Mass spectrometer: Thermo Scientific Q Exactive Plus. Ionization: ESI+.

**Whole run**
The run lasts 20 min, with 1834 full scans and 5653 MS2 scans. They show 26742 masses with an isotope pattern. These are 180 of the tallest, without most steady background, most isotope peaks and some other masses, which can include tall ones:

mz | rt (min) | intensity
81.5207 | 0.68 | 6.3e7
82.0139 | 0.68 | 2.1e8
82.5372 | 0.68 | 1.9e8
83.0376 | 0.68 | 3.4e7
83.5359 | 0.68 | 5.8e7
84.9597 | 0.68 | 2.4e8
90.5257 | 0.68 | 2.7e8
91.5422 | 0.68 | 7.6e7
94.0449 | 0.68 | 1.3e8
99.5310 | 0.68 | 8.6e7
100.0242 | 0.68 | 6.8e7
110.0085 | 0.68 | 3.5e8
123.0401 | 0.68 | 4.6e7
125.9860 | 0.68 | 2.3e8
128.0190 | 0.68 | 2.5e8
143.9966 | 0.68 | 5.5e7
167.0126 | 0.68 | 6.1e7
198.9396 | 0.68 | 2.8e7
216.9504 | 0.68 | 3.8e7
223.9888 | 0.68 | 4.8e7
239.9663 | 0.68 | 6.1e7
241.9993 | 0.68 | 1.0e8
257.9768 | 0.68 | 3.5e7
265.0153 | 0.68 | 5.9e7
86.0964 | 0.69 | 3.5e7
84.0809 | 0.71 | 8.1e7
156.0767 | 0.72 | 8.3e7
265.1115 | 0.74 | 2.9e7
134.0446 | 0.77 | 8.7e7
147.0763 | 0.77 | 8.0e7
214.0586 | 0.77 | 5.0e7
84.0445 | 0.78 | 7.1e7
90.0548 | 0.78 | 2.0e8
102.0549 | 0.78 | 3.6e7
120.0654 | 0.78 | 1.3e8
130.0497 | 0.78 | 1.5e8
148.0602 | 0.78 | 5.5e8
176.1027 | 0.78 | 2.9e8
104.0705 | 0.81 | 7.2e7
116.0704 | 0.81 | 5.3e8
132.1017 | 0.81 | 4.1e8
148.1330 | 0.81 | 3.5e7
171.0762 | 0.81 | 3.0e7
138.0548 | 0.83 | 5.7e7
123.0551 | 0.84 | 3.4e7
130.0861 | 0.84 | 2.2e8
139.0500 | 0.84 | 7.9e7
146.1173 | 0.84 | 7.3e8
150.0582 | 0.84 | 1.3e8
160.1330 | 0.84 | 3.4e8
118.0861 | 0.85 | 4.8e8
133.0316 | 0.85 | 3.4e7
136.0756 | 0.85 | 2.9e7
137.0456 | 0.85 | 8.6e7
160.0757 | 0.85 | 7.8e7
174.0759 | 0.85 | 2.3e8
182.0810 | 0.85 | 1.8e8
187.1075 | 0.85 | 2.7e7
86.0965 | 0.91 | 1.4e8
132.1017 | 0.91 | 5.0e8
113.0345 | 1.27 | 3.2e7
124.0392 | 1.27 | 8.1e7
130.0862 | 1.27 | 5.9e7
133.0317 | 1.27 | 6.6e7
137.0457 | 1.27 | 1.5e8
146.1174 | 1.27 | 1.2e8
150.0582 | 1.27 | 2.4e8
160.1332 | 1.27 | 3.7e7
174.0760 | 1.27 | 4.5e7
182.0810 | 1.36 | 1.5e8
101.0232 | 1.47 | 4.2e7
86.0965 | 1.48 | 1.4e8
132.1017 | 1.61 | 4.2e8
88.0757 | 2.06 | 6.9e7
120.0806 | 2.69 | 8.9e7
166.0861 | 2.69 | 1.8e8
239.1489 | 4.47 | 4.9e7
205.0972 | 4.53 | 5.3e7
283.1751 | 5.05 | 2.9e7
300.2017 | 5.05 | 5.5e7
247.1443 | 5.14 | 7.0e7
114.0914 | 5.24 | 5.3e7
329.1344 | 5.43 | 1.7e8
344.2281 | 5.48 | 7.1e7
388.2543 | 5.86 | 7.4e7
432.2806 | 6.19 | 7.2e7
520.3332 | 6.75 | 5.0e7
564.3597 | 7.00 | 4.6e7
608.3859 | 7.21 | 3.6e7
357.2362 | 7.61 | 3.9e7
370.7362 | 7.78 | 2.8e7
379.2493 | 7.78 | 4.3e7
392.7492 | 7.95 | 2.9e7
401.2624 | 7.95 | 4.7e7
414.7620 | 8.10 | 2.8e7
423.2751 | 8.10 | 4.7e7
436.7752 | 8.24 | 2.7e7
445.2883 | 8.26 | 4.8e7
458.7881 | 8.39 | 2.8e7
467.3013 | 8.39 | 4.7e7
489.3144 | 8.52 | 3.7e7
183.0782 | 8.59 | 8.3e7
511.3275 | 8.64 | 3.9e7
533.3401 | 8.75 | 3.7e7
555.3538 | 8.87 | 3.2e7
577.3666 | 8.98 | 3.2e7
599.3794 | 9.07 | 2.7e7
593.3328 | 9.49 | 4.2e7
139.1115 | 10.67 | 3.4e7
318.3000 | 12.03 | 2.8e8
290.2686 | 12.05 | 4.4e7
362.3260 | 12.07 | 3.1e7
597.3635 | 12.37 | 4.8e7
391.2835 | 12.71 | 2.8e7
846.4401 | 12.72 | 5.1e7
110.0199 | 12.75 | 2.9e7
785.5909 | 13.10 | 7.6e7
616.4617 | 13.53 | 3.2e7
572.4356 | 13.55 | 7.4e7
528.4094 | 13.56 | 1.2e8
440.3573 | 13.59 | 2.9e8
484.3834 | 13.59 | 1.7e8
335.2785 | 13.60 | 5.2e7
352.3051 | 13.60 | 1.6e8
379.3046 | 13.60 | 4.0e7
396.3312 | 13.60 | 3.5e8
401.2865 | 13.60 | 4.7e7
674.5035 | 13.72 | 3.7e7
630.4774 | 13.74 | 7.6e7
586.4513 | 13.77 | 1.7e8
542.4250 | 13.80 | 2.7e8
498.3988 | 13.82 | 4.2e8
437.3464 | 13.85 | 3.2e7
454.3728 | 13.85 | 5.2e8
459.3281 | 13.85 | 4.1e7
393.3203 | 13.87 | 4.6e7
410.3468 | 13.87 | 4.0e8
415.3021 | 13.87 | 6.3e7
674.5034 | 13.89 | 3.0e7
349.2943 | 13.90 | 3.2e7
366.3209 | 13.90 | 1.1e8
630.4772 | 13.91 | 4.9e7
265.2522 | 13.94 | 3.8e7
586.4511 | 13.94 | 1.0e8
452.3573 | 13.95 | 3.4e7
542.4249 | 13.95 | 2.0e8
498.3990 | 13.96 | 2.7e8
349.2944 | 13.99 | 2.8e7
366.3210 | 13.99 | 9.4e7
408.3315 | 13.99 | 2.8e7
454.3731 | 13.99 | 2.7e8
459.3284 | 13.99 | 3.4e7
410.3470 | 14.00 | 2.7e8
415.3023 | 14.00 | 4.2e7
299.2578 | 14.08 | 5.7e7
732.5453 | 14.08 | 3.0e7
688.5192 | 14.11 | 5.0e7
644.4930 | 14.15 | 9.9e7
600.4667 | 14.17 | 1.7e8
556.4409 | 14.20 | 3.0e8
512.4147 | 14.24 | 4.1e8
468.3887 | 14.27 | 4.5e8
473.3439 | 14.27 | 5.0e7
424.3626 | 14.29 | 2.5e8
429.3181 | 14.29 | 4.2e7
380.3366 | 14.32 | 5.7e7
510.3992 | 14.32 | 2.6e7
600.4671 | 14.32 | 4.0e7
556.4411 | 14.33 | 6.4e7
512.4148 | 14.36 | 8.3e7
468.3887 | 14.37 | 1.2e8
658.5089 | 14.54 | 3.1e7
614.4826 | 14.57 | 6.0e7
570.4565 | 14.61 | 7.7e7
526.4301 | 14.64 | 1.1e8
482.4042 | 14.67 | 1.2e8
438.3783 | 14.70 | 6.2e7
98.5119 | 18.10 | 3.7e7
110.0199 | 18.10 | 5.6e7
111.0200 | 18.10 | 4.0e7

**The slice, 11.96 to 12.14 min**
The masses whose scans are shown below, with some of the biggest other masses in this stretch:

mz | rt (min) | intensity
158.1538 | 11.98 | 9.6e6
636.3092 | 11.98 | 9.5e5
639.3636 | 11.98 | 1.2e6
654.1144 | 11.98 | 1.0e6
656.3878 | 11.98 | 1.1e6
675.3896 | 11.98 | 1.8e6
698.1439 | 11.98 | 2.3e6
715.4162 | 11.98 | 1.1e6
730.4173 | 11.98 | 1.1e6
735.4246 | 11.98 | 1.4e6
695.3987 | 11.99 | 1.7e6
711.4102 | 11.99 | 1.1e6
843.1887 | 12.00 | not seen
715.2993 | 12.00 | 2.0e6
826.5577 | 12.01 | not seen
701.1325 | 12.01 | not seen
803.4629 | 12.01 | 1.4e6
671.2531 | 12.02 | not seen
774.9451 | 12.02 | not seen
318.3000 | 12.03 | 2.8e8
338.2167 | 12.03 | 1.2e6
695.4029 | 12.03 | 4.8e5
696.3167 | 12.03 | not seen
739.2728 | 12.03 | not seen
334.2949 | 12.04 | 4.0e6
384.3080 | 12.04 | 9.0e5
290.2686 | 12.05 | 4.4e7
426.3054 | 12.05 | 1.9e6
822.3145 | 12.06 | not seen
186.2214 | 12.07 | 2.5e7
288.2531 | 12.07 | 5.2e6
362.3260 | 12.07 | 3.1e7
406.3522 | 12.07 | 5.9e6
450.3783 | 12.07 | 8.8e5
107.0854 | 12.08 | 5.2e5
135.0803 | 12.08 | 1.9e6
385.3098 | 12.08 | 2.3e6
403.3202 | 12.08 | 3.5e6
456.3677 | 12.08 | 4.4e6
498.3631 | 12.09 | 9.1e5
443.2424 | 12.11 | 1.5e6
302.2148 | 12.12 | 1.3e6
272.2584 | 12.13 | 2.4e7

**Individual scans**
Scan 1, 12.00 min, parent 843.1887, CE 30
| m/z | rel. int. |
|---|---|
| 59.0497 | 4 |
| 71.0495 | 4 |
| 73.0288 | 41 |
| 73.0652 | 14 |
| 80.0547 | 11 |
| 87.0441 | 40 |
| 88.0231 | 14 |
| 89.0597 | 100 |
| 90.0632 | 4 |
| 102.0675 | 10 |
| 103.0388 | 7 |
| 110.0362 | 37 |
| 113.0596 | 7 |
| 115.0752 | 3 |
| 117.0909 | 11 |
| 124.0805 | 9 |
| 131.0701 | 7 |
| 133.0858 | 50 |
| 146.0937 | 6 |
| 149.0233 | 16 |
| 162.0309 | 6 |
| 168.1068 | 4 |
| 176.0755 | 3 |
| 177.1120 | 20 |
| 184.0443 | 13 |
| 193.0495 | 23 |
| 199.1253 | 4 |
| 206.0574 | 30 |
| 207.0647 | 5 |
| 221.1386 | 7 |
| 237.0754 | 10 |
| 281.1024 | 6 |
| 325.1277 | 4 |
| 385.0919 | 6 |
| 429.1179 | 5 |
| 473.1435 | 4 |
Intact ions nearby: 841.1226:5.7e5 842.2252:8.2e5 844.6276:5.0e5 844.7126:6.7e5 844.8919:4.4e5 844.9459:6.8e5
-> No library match. Formula: undetermined. Low-mass fragments fit 131.0701 C6H11O3+, 117.0909 C6H13O2+, 113.0596 C6H9O2+, 103.0388 C4H7O3+, 89.0597 C4H9O2+, 87.0441 C4H7O2+, 73.0652 C4H9O+, 73.0288 C3H5O2+.

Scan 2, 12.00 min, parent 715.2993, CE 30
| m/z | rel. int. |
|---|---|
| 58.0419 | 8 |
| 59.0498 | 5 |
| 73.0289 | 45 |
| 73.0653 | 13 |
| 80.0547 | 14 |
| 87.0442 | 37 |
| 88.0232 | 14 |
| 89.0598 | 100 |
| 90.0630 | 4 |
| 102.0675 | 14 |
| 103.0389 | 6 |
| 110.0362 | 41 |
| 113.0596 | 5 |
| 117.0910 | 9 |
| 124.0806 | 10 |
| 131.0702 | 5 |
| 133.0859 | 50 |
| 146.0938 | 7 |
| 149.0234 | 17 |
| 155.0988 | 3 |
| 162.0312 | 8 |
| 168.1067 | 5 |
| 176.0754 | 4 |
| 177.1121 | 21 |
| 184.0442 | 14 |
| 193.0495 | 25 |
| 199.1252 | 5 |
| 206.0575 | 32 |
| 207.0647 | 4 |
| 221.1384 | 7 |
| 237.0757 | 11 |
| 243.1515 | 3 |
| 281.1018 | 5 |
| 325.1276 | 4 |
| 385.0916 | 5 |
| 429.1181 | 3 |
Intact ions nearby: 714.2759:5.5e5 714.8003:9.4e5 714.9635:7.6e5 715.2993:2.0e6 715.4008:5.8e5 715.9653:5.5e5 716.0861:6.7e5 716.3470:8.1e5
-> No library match. Formula: undetermined. Low-mass fragments fit 117.0910 C6H13O2+, 103.0389 C4H7O3+, 89.0598 C4H9O2+, 87.0442 C4H7O2+, 73.0653 C4H9O+, 73.0289 C3H5O2+, 59.0498 C3H7O+. The spectrum may be mixed.

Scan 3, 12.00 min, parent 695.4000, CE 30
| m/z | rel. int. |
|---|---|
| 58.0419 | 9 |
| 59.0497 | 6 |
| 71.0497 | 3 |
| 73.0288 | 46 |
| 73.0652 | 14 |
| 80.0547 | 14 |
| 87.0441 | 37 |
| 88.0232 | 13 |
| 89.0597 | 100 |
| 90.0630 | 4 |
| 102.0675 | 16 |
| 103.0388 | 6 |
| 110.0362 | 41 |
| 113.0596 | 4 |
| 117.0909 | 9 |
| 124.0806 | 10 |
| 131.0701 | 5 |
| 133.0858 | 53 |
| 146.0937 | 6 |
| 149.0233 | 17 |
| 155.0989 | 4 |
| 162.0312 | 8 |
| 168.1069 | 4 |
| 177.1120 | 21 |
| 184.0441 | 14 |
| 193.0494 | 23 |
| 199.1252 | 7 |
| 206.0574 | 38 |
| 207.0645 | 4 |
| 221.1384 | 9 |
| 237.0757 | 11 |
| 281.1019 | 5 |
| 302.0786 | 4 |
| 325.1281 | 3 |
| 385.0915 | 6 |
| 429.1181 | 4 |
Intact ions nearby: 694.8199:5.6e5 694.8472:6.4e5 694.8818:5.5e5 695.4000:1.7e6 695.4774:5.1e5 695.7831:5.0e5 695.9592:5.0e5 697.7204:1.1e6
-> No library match. Formula candidates: C37H59O12+ 0.51. The first would be C37H58O12 as [M+H]+. If C37H59O12+: fragments: 281.1019 C14H17O6+, 237.0757 C12H13O5+, 221.1384 C10H21O5+, 207.0645 C11H11O4+, 193.0494 C10H9O4+, 177.1120 C8H17O4+, 149.0233 C8H5O3+, 131.0701 C6H11O3+, 117.0909 C6H13O2+, 113.0596 C6H9O2+, 103.0388 C4H7O3+, 89.0597 C4H9O2+, 87.0441 C4H7O2+, 73.0652 C4H9O+, 73.0288 C3H5O2+, 59.0497 C3H7O+. The spectrum may be mixed.

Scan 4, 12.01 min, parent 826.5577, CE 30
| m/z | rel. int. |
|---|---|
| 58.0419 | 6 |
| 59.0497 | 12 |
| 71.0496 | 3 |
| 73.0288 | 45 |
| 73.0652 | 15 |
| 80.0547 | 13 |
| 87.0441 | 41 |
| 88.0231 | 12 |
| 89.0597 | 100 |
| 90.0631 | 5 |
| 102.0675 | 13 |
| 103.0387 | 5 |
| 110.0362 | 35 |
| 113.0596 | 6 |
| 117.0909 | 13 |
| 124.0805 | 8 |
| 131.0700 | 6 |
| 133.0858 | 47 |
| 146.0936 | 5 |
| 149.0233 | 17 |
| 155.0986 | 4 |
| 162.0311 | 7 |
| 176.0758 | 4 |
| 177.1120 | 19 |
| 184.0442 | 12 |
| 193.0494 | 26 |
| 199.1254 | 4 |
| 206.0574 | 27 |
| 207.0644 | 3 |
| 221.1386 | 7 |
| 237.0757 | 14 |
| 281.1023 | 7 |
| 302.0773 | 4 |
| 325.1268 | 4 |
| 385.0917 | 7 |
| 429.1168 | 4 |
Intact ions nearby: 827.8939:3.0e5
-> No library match. Formula: undetermined. Low-mass fragments fit 117.0909 C6H13O2+, 113.0596 C6H9O2+, 103.0387 C4H7O3+, 89.0597 C4H9O2+, 87.0441 C4H7O2+, 73.0652 C4H9O+, 73.0288 C3H5O2+, 59.0497 C3H7O+.

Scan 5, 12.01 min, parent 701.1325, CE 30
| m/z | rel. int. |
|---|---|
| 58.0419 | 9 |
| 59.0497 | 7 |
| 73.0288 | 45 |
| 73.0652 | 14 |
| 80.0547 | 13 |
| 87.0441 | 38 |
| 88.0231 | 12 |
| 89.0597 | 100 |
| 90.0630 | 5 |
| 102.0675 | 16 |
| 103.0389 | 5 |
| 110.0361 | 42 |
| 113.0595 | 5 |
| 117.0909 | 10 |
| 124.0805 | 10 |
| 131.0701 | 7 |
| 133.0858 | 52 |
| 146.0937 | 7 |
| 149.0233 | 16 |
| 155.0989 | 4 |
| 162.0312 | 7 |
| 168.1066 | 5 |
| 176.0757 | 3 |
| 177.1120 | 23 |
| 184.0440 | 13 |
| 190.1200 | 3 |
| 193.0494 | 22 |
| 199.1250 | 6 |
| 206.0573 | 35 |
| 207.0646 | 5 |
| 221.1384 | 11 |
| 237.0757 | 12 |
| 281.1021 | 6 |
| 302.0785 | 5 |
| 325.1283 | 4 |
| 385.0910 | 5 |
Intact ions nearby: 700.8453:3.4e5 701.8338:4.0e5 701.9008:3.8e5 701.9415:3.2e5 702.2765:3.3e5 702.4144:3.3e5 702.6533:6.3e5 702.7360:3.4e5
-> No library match. Formula candidates: C32H29O18+ 0.48; C25H34O21P+ 0.24. Low-mass fragments fit 117.0909 C6H13O2+, 89.0597 C4H9O2+, 87.0441 C4H7O2+, 73.0652 C4H9O+, 73.0288 C3H5O2+, 59.0497 C3H7O+.

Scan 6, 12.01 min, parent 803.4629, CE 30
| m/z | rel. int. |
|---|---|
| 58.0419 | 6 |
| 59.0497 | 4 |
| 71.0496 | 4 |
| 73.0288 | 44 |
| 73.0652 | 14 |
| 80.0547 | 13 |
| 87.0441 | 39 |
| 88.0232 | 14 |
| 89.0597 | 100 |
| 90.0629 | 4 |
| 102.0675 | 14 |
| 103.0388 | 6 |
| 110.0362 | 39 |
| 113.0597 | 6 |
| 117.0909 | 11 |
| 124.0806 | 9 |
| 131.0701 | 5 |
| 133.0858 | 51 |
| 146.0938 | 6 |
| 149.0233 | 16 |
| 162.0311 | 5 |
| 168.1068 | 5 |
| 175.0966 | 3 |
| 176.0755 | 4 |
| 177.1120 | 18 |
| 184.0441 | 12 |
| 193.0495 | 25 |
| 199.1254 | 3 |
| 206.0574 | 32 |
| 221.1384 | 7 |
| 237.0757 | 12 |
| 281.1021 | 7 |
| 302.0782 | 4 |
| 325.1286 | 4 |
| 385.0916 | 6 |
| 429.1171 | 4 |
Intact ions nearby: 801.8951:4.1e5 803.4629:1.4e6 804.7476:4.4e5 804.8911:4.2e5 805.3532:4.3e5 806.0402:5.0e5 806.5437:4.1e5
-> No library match. Formula: undetermined. Low-mass fragments fit 131.0701 C6H11O3+, 117.0909 C6H13O2+, 113.0597 C6H9O2+, 103.0388 C4H7O3+, 89.0597 C4H9O2+, 87.0441 C4H7O2+, 73.0652 C4H9O+, 73.0288 C3H5O2+.

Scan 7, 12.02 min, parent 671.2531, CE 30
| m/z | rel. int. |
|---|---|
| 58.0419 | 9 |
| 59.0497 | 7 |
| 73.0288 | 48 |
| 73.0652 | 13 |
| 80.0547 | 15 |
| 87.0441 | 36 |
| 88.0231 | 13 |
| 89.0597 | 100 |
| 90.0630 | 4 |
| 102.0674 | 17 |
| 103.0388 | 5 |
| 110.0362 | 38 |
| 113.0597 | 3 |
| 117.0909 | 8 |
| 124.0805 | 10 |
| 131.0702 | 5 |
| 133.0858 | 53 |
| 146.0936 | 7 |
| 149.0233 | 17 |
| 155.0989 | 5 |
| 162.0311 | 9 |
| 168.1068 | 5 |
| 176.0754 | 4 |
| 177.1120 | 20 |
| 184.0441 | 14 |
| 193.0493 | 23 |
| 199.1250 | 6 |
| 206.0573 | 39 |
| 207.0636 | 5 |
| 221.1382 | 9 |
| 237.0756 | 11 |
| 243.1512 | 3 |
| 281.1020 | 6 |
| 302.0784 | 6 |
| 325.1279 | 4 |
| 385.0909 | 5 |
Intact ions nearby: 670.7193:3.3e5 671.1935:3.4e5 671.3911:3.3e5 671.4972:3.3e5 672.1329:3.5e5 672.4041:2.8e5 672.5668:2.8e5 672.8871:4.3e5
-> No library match. Formula candidates: C31H43O16+ 0.71. The first would be C31H42O16 as [M+H]+. If C31H43O16+: assigned product ions: 281.1020 C14H17O6+, 237.0756 C12H13O5+, 221.1382 C10H21O5+, 193.0493 C10H9O4+, 177.1120 C8H17O4+, 149.0233 C8H5O3+, 131.0702 C6H11O3+, 117.0909 C6H13O2+, 103.0388 C4H7O3+, 89.0597 C4H9O2+, 87.0441 C4H7O2+, 73.0652 C4H9O+, 73.0288 C3H5O2+, 59.0497 C3H7O+.

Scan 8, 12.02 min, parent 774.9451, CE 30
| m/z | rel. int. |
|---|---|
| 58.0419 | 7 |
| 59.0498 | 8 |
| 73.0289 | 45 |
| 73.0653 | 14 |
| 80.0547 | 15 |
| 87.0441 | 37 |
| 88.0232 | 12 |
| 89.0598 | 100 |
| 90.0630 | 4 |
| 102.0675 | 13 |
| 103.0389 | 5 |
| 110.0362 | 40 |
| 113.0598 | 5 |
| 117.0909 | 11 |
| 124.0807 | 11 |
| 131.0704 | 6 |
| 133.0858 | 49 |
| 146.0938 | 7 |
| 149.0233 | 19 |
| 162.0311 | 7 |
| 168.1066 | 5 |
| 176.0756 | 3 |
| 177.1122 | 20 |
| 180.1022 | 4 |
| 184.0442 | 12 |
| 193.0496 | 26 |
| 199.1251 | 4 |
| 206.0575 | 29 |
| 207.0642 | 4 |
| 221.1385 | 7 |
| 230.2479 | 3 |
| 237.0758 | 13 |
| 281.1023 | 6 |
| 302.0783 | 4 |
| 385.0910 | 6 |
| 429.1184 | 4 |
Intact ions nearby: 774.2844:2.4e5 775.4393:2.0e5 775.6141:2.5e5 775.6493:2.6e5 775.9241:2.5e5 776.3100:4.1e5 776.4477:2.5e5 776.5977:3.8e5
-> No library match. Formula: undetermined. Low-mass fragments fit 131.0704 C6H11O3+, 117.0909 C6H13O2+, 113.0598 C6H9O2+, 89.0598 C4H9O2+, 87.0441 C4H7O2+, 73.0653 C4H9O+, 73.0289 C3H5O2+, 59.0498 C3H7O+.

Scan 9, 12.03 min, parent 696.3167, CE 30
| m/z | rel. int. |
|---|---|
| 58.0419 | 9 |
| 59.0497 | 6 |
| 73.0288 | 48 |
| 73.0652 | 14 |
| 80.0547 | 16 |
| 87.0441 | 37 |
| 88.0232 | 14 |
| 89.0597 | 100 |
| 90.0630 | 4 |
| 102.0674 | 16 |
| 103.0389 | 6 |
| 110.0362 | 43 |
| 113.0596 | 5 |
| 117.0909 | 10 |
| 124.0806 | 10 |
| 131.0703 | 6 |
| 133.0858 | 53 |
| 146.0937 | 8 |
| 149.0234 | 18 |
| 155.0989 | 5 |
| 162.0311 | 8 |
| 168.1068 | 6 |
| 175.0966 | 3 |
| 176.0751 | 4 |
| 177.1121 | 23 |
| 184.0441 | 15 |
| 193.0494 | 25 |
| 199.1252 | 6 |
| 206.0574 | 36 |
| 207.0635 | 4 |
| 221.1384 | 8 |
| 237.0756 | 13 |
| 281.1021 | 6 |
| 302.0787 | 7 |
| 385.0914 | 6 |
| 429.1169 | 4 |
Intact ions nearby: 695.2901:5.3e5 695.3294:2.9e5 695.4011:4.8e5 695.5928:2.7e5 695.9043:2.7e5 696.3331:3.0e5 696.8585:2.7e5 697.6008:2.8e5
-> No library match. Formula candidates: C41H46NO9+ 0.29. Low-mass fragments fit 131.0703 C6H11O3+, 117.0909 C6H13O2+, 103.0389 C4H7O3+, 89.0597 C4H9O2+, 87.0441 C4H7O2+, 73.0652 C4H9O+, 73.0288 C3H5O2+, 59.0497 C3H7O+.

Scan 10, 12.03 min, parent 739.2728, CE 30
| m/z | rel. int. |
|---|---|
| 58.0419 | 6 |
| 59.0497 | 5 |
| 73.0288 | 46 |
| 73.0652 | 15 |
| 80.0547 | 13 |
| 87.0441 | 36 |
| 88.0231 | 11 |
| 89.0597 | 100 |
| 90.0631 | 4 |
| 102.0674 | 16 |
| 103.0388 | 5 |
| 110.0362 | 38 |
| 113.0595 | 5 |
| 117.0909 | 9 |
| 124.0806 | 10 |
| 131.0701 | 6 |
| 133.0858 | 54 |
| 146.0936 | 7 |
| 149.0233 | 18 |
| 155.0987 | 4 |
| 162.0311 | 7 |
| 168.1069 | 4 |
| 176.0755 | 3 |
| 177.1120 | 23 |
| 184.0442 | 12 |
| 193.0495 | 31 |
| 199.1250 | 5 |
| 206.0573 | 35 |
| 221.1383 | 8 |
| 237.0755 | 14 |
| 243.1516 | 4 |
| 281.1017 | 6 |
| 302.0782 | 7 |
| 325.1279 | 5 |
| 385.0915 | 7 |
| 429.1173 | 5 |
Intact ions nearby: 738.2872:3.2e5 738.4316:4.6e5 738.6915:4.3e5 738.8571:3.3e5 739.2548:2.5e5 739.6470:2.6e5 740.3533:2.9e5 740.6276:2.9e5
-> Tentative composition C40H44NaO12+. The call may need more than this one scan.
Chance of each structure for C20H22O6 [2M+Na]+:
  0.18 pinoresinol, COc1cc(C2OCC3C(c4ccc(O)c(OC)c4)OCC23)ccc1O
  0.82 not listed
Peak assignments:
  59.0497: C3H7O+
  73.0288: C3H5O2+
  73.0652: C4H9O+
  87.0441: C4H7O2+
  89.0597: C4H9O2+
  103.0388: C4H7O3+
  110.0362: C6H6O2+•
  113.0595: C6H9O2+
  117.0909: C6H13O2+
  131.0701: C6H11O3+
  149.0233: C8H5O3+
  177.1120: C8H17O4+
  193.0495: C10H9O4+
  206.0573: C11H10O4+•
  221.1383: C10H21O5+
  237.0755: C12H13O5+
  281.1017: C14H17O6+
  325.1279: C16H21O7+
  385.0915: C20H17O8+

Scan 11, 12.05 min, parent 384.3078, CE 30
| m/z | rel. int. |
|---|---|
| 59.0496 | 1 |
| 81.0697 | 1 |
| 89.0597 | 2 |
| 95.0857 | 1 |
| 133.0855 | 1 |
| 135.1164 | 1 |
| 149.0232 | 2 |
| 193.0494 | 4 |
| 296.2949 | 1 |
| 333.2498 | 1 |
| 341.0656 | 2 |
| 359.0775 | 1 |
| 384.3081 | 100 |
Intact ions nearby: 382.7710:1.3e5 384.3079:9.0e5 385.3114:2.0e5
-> Composition C20H43NNaO4+; not identified further. Another ion of the same compound would help confirm this.

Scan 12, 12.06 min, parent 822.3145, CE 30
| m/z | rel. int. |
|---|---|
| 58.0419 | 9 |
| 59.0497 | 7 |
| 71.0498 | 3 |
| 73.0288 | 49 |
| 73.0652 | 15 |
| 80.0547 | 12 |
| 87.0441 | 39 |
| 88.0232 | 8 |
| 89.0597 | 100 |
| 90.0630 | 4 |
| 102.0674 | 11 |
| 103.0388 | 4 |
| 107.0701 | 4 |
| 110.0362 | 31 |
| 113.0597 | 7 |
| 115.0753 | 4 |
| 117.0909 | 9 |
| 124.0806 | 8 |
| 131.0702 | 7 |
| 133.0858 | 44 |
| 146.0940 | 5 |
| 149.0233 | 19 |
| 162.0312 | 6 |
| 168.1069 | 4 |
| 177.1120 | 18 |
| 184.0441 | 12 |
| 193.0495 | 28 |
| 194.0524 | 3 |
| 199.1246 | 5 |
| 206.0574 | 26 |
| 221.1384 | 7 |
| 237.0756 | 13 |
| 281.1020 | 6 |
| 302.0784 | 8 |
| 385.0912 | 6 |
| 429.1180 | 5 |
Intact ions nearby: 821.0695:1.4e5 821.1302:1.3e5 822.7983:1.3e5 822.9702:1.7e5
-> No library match. Formula: undetermined. Low-mass fragments fit 131.0702 C6H11O3+, 117.0909 C6H13O2+, 113.0597 C6H9O2+, 89.0597 C4H9O2+, 87.0441 C4H7O2+, 73.0652 C4H9O+, 73.0288 C3H5O2+, 59.0497 C3H7O+.

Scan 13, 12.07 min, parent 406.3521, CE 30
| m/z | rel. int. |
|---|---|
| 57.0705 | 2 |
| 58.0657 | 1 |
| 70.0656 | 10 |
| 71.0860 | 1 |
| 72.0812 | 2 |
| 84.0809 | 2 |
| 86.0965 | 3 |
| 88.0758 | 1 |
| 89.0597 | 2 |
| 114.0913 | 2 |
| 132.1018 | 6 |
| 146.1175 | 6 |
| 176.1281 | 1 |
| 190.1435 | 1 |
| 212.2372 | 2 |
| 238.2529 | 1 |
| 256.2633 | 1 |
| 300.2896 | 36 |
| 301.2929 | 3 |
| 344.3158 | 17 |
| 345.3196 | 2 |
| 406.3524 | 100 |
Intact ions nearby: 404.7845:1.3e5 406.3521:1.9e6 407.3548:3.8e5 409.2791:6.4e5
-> [M+H]+ of C22H47NO5; a weak lead is CCCCCCCCCCCCN(CCOCCO)CCOCCOCCO or something close to it. Likely class: Organonitrogen compounds.
Peak assignments:
  57.0705: C4H9+
  70.0656: C4H8N+
  72.0812: C4H10N+
  84.0809: C5H10N+
  86.0965: C5H12N+
  114.0913: C6H12NO+
  132.1018: C6H14NO2+
  146.1175: C7H16NO2+
  176.1281: C8H18NO3+
  212.2372: C14H30N+
  300.2896: C18H38NO2+
  344.3158: C20H42NO3+ loss of C2H6O2
  406.3524: precursor

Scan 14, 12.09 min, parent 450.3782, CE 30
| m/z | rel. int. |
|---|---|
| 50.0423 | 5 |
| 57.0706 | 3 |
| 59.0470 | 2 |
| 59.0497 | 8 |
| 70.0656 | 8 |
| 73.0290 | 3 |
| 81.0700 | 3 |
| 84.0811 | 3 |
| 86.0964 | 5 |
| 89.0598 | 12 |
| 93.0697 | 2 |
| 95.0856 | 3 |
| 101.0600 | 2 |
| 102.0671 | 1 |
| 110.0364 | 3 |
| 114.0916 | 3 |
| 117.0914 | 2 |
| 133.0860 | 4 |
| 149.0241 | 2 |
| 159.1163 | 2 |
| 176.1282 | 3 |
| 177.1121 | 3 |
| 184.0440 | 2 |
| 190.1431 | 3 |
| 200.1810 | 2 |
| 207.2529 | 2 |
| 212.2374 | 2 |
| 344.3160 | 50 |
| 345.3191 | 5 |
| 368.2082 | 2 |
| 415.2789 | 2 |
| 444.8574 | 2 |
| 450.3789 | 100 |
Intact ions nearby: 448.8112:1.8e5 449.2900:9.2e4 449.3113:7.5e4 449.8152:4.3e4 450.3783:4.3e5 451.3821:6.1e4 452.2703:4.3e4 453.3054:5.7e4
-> [M+H]+ of C24H51NO6; a weak lead is CCCCCCCCCCCCN(CCOCCOCCO)CCOCCOCCO or something close to it.
Peak assignments:
  57.0706: C4H9+
  59.0497: C3H7O+
  70.0656: C4H8N+
  73.0290: C3H5O2+
  81.0700: C6H9+
  84.0811: C5H10N+
  86.0964: C5H12N+
  95.0856: C7H11+
  101.0600: C5H9O2+
  114.0916: C6H12NO+
  176.1282: C8H18NO3+
  190.1431: C9H20NO3+
  344.3160: C20H42NO3+
  450.3789: precursor

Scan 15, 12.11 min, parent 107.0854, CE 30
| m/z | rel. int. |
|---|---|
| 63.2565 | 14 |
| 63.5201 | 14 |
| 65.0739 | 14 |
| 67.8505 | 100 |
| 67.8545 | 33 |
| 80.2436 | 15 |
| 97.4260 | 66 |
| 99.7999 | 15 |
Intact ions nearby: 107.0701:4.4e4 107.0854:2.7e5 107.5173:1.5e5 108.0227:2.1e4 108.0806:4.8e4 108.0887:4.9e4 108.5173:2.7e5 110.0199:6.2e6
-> Tentative composition C8H11+. Possibly formed in the source. Some main peaks are unassigned, so the spectrum may be mixed.

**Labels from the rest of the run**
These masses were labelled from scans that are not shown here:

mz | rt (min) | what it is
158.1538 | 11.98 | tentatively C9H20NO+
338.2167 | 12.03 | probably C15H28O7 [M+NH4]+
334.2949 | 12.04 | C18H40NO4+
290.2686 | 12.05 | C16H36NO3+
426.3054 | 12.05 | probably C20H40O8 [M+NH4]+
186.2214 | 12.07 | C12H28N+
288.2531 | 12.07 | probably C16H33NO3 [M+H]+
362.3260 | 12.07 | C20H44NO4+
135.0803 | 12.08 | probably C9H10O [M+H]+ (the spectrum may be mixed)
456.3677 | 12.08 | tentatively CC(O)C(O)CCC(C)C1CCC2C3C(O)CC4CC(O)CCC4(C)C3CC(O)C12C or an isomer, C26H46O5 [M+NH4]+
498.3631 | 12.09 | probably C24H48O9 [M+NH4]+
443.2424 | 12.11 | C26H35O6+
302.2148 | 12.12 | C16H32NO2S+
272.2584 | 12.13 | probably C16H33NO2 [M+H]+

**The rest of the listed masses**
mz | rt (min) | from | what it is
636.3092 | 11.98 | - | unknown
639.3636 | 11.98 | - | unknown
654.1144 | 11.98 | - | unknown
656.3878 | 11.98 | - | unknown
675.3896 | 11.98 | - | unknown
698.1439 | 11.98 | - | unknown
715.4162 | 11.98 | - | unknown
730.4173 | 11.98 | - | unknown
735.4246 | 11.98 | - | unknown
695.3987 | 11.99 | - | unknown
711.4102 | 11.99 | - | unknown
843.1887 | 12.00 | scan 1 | unknown
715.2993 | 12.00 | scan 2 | unknown
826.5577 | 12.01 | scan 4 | unknown
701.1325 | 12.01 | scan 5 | unknown
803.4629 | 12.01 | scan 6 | unknown
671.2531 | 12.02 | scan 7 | unknown
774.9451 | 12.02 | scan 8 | unknown
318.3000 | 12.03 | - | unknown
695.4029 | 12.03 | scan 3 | unknown
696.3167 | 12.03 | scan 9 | unknown
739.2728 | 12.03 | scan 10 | tentatively C40H44NaO12+ (not in the survey scan, so doubtful)
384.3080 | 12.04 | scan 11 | probably C20H43NNaO4+
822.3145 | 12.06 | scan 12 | unknown
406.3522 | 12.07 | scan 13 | tentatively CCCCCCCCCCCCN(CCOCCO)CCOCCOCCO or an isomer, C22H47NO5 [M+H]+, usually a lab contaminant
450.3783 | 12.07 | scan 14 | tentatively CCCCCCCCCCCCN(CCOCCOCCO)CCOCCOCCO or an isomer, C24H51NO6 [M+H]+, usually a lab contaminant
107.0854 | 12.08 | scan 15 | tentatively C8H11+ (the spectrum may be mixed)
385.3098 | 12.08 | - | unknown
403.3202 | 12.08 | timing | probably [M+H-2H2O]+ of the molecule that gives 456.3677 (C26H46O5)

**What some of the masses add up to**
- At 12.08 min, 2 masses probably come from one molecule, tentatively CC(O)C(O)CCC(C)C1CCC2C3C(O)CC4CC(O)CCC4(C)C3CC(O)C12C or an isomer (C26H46O5): 456.3677 [M+NH4]+ and 403.3202 [M+H-2H2O]+.